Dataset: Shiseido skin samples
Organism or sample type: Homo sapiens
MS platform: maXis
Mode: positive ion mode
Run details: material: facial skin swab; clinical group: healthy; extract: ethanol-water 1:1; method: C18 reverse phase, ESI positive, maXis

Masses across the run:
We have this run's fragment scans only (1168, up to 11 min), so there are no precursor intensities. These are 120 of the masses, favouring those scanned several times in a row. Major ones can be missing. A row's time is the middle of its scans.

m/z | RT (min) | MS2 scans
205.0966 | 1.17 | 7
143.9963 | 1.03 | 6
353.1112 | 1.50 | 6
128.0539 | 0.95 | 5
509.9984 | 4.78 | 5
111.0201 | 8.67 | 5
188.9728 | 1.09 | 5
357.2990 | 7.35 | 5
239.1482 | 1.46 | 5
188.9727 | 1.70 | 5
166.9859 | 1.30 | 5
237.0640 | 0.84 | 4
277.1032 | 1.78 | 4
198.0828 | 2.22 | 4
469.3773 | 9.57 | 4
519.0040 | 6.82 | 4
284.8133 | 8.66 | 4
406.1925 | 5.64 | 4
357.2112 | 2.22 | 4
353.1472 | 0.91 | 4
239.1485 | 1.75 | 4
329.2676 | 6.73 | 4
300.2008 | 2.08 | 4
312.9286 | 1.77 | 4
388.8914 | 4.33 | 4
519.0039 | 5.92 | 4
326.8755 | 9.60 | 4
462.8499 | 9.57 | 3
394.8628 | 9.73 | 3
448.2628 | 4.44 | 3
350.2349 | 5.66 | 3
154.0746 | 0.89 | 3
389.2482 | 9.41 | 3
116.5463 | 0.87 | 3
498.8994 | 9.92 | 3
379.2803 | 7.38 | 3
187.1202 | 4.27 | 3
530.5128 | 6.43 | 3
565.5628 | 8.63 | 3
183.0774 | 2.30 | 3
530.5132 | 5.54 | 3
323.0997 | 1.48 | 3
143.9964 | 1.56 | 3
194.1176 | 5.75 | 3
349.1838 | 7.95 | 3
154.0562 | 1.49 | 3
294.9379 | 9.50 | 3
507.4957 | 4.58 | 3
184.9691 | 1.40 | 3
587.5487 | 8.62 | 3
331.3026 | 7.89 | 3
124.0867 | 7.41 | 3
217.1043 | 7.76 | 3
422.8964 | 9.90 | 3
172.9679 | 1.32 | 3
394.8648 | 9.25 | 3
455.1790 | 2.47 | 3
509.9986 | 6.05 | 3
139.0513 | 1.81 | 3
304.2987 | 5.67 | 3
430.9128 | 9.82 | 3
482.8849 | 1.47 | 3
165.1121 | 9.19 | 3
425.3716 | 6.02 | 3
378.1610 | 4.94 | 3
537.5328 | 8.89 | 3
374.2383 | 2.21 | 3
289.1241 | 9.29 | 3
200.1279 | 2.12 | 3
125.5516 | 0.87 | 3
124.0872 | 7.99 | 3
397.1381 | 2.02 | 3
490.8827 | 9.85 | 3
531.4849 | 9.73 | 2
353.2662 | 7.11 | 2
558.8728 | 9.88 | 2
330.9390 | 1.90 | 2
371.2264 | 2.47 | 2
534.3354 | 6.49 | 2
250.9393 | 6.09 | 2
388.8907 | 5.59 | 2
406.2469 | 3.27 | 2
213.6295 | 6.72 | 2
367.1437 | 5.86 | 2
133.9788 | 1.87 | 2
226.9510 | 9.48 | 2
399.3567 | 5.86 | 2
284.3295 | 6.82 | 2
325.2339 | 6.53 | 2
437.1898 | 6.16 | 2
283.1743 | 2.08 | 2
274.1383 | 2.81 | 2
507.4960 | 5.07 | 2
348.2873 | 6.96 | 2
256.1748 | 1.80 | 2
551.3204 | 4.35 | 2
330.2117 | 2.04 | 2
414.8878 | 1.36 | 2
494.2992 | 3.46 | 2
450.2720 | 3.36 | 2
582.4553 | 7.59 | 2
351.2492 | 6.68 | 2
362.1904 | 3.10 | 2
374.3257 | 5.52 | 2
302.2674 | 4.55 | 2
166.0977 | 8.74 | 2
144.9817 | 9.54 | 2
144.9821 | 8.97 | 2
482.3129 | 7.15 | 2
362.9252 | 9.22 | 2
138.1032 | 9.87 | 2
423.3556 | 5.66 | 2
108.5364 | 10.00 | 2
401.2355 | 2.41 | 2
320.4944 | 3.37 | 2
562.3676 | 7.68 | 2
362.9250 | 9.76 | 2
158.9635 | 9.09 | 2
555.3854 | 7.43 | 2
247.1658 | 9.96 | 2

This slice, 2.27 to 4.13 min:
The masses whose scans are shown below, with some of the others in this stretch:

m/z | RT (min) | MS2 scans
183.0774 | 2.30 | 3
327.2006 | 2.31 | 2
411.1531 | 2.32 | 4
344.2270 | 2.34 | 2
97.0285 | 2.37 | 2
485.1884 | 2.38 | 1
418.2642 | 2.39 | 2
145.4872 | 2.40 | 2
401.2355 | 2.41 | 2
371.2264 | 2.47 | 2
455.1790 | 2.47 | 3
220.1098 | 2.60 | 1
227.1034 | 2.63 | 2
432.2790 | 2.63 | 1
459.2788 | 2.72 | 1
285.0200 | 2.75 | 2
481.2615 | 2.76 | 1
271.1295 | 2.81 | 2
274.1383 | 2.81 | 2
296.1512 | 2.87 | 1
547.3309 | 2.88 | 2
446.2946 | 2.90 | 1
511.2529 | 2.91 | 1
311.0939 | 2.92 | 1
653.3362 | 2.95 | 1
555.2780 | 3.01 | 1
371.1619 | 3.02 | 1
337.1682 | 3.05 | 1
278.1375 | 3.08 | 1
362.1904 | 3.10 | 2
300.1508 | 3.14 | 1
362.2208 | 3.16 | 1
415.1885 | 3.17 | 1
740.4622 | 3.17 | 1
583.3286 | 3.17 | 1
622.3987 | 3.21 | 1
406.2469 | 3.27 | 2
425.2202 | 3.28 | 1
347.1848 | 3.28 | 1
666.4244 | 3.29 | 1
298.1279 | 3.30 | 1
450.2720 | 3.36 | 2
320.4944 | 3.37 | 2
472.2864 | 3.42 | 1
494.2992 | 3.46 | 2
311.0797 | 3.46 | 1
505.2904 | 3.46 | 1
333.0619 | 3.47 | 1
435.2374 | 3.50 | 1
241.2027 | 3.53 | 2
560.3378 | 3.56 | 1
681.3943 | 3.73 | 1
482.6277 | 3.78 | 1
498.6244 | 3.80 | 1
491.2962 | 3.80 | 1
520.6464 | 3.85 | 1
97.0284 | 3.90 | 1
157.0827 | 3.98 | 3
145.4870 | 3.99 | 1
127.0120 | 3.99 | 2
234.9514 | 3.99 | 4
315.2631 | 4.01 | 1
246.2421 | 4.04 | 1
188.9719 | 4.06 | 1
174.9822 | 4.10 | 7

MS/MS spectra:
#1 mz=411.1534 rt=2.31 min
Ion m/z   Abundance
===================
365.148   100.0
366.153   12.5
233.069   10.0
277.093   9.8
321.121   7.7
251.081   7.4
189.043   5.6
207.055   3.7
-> Losses from the precursor: CH2O2 to 365.148. Formula candidates: C14H27N4O8S+ 0.15. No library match.

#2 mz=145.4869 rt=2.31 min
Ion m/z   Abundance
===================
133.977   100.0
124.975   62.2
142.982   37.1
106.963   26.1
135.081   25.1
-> Likely inorganic or metal-containing ion. A better scan would help confirm this.

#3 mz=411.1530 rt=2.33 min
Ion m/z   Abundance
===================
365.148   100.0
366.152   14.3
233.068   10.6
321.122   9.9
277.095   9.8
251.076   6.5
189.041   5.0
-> Losses from the precursor: CH2O2 to 365.148. Formula candidates: C17H23N4O8+ 0.15. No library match.

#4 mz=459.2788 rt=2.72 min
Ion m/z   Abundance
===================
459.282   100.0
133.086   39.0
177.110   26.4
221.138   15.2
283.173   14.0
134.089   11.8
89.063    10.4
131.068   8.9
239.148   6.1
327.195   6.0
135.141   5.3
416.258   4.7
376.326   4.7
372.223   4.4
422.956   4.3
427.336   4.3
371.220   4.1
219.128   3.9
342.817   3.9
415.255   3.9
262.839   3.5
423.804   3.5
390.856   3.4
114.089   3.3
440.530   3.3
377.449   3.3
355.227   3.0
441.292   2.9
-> [M+H]+ of C20H42O11, probably decaethylene glycol, OCCOCCOCCOCCOCCOCCOCCOCCOCCOCCO.
Candidates for C20H42O11 [M+H]+, with the chance of each: decaethylene glycol, OCCOCCOCCOCCOCCOCCOCCOCCOCCOCCO: 0.82 | something else: 0.18
Peak formulas, by exact mass: 459.282 C20H43O11+ (precursor) | 415.255 C18H39O10+ (loss of C2H4O) | 283.173 C12H27O7+ from *OCCOCCOCCOCCOCCOCCO | 239.148 C10H23O6+ from *OCCOCCOCCOCCOCCO | 221.138 C10H21O5+ from *CCOCCOCCOCCOCCO | 177.110 C8H17O4+ from *CCOCCOCCOCCO | 133.086 C6H13O3+ from *CCOCCOCCO

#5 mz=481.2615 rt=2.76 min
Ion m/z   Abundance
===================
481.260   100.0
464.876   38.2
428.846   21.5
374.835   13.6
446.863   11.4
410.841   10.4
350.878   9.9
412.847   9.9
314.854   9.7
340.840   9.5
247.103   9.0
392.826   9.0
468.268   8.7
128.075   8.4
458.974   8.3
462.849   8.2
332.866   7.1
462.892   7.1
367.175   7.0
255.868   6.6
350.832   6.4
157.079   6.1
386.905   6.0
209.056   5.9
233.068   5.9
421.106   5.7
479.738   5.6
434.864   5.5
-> Elutes with scan 4, and the two masses fit one molecule, C20H42O11, as [M+H]+ there and [M+Na]+ here. That would make the ion C20H42NaO11+.

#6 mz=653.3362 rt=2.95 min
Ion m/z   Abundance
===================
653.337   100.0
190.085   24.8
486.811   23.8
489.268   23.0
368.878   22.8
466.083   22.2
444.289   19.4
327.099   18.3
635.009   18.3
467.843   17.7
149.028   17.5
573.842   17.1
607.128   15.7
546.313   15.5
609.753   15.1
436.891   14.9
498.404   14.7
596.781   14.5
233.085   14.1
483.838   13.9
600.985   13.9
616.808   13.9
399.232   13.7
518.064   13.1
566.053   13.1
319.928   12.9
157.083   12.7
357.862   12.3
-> Ion formula C28H54NaO15+; adduct and structure open. Another ion of the same compound would help confirm this. Much of the strong signal is not assigned to this ion.

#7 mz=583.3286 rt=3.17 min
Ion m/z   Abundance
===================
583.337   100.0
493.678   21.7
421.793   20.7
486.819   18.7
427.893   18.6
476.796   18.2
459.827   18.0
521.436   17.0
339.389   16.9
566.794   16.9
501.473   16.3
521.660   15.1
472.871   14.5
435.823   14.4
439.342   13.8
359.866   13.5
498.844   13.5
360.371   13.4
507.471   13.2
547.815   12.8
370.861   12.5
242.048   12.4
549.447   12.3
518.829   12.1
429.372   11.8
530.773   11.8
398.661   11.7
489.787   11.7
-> Ion formula probably C25H52NaO13+. Another ion of the same compound would help confirm this. Much of the strong signal is not assigned to this ion.

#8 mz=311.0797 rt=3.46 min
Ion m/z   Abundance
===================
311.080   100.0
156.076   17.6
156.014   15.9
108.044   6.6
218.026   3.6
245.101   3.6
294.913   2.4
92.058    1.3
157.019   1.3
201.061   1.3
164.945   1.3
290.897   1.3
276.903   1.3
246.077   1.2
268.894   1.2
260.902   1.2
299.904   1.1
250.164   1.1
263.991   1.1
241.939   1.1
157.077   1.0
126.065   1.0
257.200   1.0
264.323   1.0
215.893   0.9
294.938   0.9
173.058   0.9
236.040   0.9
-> [M+H]+ of C12H14N4O4S, probably Sulfadimethoxine, COc1cc(NS(=O)(=O)c2ccc(N)cc2)nc(OC)n1. Class: Benzene and substituted derivatives.
Candidates for C12H14N4O4S [M+H]+, with the chance of each: Sulfadimethoxine, COc1cc(NS(=O)(=O)c2ccc(N)cc2)nc(OC)n1: 0.73 | sulphamoprine, COc1cc(OC)nc(NS(=O)(=O)c2ccc(N)cc2)n1: 0.09 | Sulfadoxine, COc1ncnc(NS(=O)(=O)c2ccc(N)cc2)c1OC: 0.05 | something else: 0.13
Peak formulas, by exact mass: 311.080 C12H15N4O4S+ (precursor) | 245.101 C12H13N4O2+ (loss of H2O2S) | 236.040 C11H10NO3S+ (loss of CH5N3O) | 201.061 C6H9N4O4+ | 156.076 C6H10N3O2+ from *Nc1cc(OC)nc(OC)n1 | 126.065 C5H8N3O+ | 108.044 C6H6NO+

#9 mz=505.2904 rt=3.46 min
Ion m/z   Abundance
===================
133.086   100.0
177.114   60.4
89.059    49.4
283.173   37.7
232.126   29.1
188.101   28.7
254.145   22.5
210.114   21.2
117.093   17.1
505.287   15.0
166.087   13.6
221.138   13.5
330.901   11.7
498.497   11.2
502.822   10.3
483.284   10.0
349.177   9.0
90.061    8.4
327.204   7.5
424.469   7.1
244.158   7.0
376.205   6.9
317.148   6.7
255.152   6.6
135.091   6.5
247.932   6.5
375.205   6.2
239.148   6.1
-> Ion formula probably C21H45O13+. A better scan would help confirm this.
Peak formulas, by exact mass: 505.287 C21H45O13+ (precursor) | 375.205 C18H31O8+ | 327.204 C14H31O8+ | 317.148 C11H25O10+ | 283.173 C12H27O7+ | 239.148 C10H23O6+ | 221.138 C10H21O5+ | 177.114 C8H17O4+ | 133.086 C6H13O3+ | 117.093 C6H13O2+ | 89.059 C4H9O2+

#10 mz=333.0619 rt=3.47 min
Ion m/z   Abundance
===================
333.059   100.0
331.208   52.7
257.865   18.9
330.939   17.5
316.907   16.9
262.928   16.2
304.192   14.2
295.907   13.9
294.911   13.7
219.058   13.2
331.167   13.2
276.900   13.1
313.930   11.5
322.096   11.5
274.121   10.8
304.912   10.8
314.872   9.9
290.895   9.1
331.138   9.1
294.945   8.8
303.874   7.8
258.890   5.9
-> Elutes with scan 8, and together they fit one molecule, C12H14N4O4S, as [M+H]+ there and [M+Na]+ here. That would make the ion C12H14N4NaO4S+.

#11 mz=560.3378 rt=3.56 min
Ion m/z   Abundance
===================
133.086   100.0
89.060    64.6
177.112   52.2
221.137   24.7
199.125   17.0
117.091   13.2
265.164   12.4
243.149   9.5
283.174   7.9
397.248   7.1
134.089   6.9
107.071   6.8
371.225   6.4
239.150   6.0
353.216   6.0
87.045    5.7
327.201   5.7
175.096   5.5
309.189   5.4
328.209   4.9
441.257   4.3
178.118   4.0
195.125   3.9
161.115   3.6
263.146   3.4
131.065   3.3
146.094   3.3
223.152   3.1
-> Small ions: 89.060 C4H9O2+, 87.045 C4H7O2+. Often a marker: 89.060 (polyethylene glycol unit); isomers are possible. Formula candidates: C28H51NO8P+ 0.22. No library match.

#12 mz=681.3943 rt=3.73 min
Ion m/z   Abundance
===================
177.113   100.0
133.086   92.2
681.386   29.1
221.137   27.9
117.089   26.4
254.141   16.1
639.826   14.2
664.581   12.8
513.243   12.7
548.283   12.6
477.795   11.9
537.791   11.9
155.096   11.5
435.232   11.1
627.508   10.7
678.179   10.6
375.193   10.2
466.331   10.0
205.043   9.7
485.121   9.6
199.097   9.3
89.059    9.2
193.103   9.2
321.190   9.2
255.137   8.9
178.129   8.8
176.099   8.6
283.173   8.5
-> Small ions: 89.059 C4H9O2+. Formula: undetermined. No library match.

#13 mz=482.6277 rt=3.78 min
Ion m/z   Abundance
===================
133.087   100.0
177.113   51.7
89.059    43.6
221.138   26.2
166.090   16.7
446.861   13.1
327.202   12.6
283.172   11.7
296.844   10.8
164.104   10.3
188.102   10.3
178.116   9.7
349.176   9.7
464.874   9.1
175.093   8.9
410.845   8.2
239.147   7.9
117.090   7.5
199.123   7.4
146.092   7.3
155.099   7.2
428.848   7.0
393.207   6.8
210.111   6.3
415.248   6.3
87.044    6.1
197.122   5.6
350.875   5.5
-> Small ions: 89.059 C4H9O2+, 87.044 C4H7O2+. Often a marker: 89.059 (polyethylene glycol unit); isomers are possible. Formula: undetermined. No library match.

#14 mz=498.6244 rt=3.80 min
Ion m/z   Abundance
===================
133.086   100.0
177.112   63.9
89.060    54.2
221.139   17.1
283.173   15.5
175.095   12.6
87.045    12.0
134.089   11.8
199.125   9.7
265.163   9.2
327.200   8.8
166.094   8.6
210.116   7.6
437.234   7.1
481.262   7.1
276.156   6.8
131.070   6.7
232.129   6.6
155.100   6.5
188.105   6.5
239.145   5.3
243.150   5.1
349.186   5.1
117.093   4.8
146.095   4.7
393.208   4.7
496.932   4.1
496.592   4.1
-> Small ions: 89.060 C4H9O2+, 87.045 C4H7O2+. Often a marker: 89.060 (polyethylene glycol unit); isomers are possible. Formula: undetermined. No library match.

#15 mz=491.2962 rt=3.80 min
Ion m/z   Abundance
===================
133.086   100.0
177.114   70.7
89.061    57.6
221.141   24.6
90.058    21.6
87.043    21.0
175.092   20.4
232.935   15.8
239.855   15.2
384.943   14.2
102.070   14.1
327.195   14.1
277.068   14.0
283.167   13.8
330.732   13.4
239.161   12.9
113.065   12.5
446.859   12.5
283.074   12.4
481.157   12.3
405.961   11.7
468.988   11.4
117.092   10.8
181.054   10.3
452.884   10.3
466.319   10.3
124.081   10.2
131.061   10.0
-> Small ions: 89.061 C4H9O2+, 87.043 C4H7O2+. Often a marker: 89.061 (polyethylene glycol unit); isomers are possible. Formula: undetermined. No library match.

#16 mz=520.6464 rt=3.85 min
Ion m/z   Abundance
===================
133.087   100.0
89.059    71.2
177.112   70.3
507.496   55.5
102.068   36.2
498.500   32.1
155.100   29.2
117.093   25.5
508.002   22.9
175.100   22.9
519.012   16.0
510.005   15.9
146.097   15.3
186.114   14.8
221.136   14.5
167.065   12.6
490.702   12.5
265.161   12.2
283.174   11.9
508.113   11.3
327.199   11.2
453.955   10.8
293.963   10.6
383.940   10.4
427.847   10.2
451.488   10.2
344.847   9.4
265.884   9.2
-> Small ions: 117.093 C6H13O2+, 89.059 C4H9O2+. Often a marker: 89.059 (polyethylene glycol unit); isomers are possible. Formula: undetermined. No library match.

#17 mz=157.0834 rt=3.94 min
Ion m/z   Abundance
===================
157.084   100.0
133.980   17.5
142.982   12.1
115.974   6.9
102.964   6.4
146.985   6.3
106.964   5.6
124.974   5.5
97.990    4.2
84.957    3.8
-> Likely inorganic or metal-containing ion.

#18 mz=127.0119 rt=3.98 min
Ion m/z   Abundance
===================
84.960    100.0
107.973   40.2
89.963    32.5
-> Likely inorganic or metal-containing ion. A better scan would help confirm this.

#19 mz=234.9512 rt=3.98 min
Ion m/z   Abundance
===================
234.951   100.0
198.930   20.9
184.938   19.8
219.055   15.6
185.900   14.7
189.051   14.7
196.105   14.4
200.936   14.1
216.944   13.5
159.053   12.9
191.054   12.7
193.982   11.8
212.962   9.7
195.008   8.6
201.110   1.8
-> Likely inorganic or metal-containing ion. A better scan would help confirm this.

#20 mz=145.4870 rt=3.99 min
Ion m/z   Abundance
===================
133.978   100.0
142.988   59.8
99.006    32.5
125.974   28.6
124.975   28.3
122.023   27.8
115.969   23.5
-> Likely inorganic or metal-containing ion. A better scan would help confirm this.

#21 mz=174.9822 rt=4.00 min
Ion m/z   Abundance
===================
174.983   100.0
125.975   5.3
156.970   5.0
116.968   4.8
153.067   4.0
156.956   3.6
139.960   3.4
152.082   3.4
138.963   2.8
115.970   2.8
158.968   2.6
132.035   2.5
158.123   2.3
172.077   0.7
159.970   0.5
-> Likely inorganic or metal-containing ion. A better scan would help confirm this.

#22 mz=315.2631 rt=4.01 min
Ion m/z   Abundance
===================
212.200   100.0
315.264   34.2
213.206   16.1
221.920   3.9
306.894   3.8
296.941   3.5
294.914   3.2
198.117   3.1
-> Ion formula C17H35N2O3+; adduct and structure open. A better scan would help confirm this.
Candidates for C17H34N2O3 [M+H]+, with the chance of each: 2-[3-(decanoylamino)propyl-dimethylazaniumyl]acetate, CCCCCCCCCC(=O)NCCC[N+](C)(C)CC(=O)[O-]: 0.47 | something else: 0.53
Peak formulas, by exact mass: 315.264 C17H35N2O3+ (precursor) | 212.200 C13H26NO+

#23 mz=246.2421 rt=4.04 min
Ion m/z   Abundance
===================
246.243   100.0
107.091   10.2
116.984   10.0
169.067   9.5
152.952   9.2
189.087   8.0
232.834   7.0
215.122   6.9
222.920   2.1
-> Ion formula probably C14H32NO2+. A better scan would help confirm this.

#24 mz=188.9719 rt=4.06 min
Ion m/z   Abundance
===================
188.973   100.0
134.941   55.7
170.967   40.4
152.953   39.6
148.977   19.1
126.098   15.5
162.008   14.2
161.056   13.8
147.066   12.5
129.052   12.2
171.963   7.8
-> Likely inorganic or metal-containing ion. A better scan would help confirm this.

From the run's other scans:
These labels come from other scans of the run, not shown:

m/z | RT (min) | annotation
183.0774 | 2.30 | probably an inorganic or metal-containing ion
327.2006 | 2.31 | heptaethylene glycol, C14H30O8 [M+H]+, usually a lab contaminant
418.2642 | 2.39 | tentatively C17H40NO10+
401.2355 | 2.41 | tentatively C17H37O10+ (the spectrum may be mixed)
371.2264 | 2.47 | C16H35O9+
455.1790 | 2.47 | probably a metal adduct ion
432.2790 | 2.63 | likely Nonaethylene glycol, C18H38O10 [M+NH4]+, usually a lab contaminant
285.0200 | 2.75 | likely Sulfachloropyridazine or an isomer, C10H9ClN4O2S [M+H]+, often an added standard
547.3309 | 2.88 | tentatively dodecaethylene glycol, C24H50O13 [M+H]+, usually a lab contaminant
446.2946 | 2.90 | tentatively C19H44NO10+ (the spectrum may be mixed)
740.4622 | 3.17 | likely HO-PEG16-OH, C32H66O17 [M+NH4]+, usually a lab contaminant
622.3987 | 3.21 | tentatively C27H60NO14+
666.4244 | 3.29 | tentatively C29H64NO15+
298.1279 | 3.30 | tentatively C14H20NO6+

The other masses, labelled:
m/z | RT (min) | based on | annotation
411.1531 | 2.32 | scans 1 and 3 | unlabelled
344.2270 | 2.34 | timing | probably [M+NH4]+ of the molecule that gives 327.2006 (heptaethylene glycol), usually a lab contaminant
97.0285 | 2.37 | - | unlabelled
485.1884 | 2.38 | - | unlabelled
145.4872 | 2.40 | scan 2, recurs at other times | probably an inorganic or metal-containing ion (perhaps background, or a peak's tail)
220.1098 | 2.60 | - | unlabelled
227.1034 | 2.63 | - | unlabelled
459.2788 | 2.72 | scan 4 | likely decaethylene glycol, C20H42O11 [M+H]+, usually a lab contaminant
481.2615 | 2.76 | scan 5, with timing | probably [M+Na]+ of the molecule that gives 459.2788 (likely decaethylene glycol), usually a lab contaminant
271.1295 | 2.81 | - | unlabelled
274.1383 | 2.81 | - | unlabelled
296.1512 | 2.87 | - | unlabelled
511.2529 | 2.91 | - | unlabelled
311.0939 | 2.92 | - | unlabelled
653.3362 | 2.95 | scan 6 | probably C28H54NaO15+ (the spectrum may be mixed)
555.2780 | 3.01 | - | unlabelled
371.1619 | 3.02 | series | probably an ethoxylated polymer, one of a series 44.026 Da apart in neutral mass
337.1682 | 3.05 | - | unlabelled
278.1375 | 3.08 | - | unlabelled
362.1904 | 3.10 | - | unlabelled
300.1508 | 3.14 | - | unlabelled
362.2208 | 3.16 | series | probably an ethoxylated polymer, one of a series 44.026 Da apart in neutral mass
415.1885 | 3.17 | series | probably an ethoxylated polymer, one of a series 44.026 Da apart in neutral mass
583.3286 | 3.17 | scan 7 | tentatively C25H52NaO13+ (the spectrum may be mixed)
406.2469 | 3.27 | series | probably an ethoxylated polymer, one of a series 44.026 Da apart in neutral mass
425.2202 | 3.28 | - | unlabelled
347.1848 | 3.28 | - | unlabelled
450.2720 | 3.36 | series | probably an ethoxylated polymer, one of a series 44.026 Da apart in neutral mass
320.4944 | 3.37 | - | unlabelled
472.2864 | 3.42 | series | probably an ethoxylated polymer, one of a series 44.026 Da apart in neutral mass
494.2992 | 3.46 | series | probably an ethoxylated polymer, one of a series 44.026 Da apart in neutral mass
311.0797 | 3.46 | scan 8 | likely Sulfadimethoxine, C12H14N4O4S [M+H]+, often an added standard
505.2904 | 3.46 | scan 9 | tentatively C21H45O13+
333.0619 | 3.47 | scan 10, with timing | probably [M+Na]+ of the molecule that gives 311.0797 (likely Sulfadimethoxine), often an added standard
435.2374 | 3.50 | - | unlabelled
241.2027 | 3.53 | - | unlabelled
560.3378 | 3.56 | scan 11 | unlabelled
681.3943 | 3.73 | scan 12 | unlabelled
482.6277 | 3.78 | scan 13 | unlabelled
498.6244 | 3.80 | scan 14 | unlabelled
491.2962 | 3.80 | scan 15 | unlabelled
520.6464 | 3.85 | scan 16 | unlabelled
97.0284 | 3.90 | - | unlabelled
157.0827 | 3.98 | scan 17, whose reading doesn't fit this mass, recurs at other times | unlabelled (perhaps background, or a peak's tail)
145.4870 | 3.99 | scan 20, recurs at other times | probably an inorganic or metal-containing ion (perhaps background, or a peak's tail)
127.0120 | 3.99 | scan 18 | probably an inorganic or metal-containing ion
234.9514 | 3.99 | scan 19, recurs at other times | probably an inorganic or metal-containing ion (perhaps background, or a peak's tail)
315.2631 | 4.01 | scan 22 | probably C17H35N2O3+
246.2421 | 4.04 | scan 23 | tentatively C14H32NO2+
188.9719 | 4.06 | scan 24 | probably an inorganic or metal-containing ion
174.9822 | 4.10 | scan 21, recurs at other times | probably an inorganic or metal-containing ion (perhaps background, or a peak's tail)

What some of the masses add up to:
- At 2.31 min, 2 masses probably come from one molecule, heptaethylene glycol (C14H30O8), usually a lab contaminant: 327.2006 [M+H]+ and 344.2270 [M+NH4]+.
- At 2.72 min, 2 masses probably come from one molecule, likely decaethylene glycol (C20H42O11), usually a lab contaminant: 459.2788 [M+H]+ and 481.2615 [M+Na]+.
- At 3.46 min, 2 masses probably come from one molecule, likely Sulfadimethoxine (C12H14N4O4S), often an added standard: 311.0797 [M+H]+ and 333.0619 [M+Na]+.